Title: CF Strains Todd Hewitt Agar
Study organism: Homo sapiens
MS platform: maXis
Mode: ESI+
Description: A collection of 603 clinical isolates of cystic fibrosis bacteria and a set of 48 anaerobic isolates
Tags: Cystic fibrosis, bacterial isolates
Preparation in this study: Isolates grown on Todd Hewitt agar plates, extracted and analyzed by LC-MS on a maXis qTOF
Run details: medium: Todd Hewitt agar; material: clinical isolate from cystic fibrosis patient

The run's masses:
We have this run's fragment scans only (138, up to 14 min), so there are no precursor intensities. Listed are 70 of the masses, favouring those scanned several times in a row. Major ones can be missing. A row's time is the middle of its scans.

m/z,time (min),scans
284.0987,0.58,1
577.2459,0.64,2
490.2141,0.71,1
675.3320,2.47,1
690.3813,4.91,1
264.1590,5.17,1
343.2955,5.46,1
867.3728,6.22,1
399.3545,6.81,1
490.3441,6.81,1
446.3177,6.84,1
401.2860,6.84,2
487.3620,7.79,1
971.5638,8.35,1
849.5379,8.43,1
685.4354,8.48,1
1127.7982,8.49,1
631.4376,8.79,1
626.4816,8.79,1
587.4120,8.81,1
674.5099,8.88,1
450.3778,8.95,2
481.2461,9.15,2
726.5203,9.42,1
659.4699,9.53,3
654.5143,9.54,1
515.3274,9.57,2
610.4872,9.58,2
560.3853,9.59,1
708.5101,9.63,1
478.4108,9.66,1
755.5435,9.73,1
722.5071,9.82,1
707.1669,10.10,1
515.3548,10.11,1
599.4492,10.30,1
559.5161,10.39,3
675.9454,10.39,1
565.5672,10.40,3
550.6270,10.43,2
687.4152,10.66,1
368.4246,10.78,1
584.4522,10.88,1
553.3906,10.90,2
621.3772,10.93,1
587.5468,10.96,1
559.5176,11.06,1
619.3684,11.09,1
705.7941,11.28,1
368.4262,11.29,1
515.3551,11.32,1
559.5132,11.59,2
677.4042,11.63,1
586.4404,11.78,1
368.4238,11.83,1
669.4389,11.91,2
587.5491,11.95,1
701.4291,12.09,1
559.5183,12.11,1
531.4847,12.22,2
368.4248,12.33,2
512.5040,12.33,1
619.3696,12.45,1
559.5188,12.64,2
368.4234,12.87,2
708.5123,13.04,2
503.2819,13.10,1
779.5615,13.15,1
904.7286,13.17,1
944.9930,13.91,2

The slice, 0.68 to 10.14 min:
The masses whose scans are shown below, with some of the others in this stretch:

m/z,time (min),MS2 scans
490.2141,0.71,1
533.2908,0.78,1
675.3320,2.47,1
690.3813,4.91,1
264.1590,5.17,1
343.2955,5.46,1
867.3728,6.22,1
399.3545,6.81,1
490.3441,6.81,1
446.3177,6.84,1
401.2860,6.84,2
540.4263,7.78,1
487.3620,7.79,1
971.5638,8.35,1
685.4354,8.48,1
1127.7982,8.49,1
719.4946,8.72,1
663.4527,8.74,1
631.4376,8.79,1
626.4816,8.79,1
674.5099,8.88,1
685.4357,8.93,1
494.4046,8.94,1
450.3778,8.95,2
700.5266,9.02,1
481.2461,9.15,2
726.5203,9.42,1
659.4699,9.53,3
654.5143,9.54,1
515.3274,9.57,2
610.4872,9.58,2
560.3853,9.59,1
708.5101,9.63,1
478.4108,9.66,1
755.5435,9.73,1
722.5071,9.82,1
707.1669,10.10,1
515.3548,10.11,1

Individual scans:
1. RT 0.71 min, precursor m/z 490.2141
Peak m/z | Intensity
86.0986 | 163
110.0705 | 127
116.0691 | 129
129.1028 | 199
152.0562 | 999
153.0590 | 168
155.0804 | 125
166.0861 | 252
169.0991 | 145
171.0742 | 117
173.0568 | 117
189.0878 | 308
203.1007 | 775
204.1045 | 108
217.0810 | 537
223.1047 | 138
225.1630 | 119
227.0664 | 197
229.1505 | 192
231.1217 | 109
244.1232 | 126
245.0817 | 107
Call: Fragments with one fitting formula: 129.1028 C6H13N2O+, 116.0691 C5H10NO2+.

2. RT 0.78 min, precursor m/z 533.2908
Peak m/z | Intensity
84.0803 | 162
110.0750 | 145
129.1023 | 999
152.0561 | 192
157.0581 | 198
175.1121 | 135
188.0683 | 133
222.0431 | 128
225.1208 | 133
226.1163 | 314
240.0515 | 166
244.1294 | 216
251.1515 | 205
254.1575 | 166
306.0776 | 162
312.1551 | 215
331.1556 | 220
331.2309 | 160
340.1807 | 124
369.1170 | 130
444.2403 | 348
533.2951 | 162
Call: Fragments with one fitting formula: 84.0803 C5H10N+. Often a marker: 84.0803 (lysine or pipecolate immonium); isomers are possible.

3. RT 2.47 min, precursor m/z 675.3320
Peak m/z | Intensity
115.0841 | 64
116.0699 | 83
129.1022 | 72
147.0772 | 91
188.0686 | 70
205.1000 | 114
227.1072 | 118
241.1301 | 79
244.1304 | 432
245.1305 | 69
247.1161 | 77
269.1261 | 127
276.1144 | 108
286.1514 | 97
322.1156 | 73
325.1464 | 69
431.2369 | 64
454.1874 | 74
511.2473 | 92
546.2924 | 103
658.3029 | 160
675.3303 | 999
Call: Candidate ion formulas, none certain: C31H51N2O14+, score 0.17. Precursor loses NH3 to 658.3029. Fragments with one fitting formula: 116.0699 C5H10NO2+.

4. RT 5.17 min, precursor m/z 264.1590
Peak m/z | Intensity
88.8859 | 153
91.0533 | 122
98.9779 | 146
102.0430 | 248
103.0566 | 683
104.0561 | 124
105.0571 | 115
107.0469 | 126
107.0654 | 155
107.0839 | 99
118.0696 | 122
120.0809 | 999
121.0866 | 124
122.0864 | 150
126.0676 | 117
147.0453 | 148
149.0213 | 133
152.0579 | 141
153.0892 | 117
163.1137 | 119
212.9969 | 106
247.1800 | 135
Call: C15H22NO3+; most likely C15H21NO3 as [M+H]+. No structure assigned. Much of the strong signal is not assigned to this ion.

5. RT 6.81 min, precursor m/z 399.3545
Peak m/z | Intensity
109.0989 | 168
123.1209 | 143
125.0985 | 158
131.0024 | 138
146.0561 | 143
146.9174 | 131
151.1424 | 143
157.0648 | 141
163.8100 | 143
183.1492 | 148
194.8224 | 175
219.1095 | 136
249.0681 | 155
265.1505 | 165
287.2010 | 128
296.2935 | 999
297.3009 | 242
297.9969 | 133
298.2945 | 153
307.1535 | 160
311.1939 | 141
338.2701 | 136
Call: Tentative composition C23H47N2O3+. A better scan would help confirm this. Much of the strong signal is not assigned to this ion.

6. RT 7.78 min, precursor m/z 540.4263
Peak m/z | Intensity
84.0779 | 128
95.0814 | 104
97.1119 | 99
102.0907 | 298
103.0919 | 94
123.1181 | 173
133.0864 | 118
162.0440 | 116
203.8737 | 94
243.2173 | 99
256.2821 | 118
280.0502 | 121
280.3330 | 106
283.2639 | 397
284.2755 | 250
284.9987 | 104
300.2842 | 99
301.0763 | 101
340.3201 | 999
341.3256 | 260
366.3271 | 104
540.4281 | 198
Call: Tentative composition C31H58NO6+. Confidence 0.84.
Peak assignments: 102.0907 = C5H12NO+ | 283.2639 = C18H35O2+ | 340.3201 = C21H42NO2+ | 540.4281 = precursor

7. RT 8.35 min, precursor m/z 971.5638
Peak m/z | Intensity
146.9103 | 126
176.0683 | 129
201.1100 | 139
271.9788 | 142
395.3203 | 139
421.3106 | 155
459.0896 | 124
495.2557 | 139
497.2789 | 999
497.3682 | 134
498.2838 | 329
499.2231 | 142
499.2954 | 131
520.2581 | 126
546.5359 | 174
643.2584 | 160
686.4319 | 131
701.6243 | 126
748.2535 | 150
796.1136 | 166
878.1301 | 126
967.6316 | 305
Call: Tentative composition C56H86NaO8P2+. Another ion of the same compound would help confirm this. Confidence 0.72.

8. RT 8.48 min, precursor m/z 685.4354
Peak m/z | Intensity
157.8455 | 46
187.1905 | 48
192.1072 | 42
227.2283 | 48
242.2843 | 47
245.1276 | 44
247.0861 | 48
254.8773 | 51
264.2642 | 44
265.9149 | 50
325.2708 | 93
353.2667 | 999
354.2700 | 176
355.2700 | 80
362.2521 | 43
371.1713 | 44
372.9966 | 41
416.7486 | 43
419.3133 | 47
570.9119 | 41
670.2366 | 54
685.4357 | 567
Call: Tentative composition C42H63NaO4P+. Another ion of the same compound would help confirm this.

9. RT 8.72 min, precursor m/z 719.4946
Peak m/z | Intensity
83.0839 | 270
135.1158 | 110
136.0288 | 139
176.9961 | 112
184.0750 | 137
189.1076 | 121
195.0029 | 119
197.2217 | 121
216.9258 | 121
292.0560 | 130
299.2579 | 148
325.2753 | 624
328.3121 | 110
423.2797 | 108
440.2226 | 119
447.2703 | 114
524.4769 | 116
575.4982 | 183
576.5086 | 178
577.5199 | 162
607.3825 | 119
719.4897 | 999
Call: Fragments with one fitting formula: 83.0839 C6H11+.

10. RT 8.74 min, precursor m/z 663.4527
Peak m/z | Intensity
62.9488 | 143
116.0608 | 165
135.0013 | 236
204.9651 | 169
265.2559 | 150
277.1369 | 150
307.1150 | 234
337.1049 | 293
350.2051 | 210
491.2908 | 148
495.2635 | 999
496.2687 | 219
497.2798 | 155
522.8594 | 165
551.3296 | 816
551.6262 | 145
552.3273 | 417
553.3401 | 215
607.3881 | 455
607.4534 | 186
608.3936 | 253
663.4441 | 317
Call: Tentatively Tris(2,4-di-tert-butylphenyl)phosphate, CC(C)(C)c1ccc(OP(=O)(Oc2ccc(C(C)(C)C)cc2C(C)(C)C)Oc2ccc(C(C)(C)C)cc2C(C)(C)C)c(C(C)(C)C)c1 or a related isomer (C42H63O4P, [M+H]+). Much of the strong signal is not assigned to this ion.

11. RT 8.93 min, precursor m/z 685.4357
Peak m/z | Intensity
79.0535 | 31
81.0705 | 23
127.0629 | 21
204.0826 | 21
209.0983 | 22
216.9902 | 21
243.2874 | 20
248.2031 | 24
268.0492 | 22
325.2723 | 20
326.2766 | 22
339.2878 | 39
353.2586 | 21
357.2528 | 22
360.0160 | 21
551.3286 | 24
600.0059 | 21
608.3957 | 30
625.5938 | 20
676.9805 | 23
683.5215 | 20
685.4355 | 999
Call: Tentative composition C42H63NaO4P+. Another ion of the same compound would help confirm this.

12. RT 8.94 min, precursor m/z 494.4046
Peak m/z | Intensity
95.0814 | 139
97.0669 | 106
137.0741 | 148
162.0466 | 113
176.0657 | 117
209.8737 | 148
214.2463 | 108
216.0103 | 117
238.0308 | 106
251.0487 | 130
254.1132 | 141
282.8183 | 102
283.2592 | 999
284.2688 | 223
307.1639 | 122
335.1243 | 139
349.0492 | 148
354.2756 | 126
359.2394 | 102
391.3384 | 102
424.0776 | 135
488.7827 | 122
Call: Tentative composition C26H56NO7+.

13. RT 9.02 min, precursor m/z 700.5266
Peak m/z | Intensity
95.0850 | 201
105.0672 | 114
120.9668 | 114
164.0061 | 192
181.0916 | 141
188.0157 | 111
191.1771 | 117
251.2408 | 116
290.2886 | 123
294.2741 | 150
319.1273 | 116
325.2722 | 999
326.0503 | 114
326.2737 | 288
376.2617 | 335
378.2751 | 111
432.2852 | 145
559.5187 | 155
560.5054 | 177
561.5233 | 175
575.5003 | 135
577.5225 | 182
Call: A weak lead: PE 34:1, C39H76NO8P, [M+H-H2O]+. Confidence 0.65.
Peak assignments: 95.0850 = C7H11+ | 120.9668 = C2H2O4P+ | 319.1273 = C14H24O6P+ | 325.2722 = C20H37O3+ | 432.2852 = C22H43NO5P+ | 559.5187 = C34H72O3P+ | 561.5233 = C37H69O3+ | 575.5003 = C37H67O4+

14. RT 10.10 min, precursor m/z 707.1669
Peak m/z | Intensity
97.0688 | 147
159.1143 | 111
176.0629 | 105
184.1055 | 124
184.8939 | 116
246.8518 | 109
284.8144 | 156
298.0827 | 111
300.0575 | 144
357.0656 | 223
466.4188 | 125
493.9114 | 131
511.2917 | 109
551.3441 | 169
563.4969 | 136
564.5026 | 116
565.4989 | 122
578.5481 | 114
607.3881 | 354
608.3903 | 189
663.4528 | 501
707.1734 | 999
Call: Unknown.

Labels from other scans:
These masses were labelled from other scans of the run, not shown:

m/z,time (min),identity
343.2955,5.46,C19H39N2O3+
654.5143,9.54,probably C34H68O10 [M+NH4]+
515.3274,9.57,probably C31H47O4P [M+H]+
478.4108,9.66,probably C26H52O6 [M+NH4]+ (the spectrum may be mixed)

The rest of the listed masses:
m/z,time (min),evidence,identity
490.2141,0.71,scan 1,unknown
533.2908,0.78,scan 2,unknown
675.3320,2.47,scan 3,unknown
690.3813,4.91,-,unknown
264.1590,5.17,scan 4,probably C15H21NO3 [M+H]+ (the spectrum may be mixed)
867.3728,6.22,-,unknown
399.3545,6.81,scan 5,tentatively C23H47N2O3+ (the spectrum may be mixed)
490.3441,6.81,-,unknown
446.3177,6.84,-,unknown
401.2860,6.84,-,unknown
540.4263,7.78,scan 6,tentatively C31H58NO6+
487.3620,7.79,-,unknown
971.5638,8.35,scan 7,tentatively C56H86NaO8P2+
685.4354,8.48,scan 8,tentatively C42H63NaO4P+
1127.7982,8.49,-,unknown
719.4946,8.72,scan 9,unknown
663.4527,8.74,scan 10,"tentatively Tris(2,4-di-tert-butylphenyl)phosphate or an isomer, C42H63O4P [M+H]+ (the spectrum may be mixed), usually a lab contaminant"
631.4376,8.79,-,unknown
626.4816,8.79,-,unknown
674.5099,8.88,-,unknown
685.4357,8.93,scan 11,tentatively C42H63NaO4P+
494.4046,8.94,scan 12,tentatively C26H56NO7+
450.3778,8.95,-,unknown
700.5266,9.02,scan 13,"tentatively PE 34:1, C39H76NO8P [M+H-H2O]+"
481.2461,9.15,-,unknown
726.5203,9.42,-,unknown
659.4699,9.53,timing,probably [M+Na]+ of the molecule that gives 654.5143 (C34H68O10)
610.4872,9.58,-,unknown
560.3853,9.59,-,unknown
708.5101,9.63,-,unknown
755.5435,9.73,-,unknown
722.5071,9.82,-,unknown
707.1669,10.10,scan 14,unknown
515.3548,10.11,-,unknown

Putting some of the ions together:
- At 9.54 min, 2 masses probably come from one molecule, C34H68O10: 654.5143 [M+NH4]+ and 659.4699 [M+Na]+.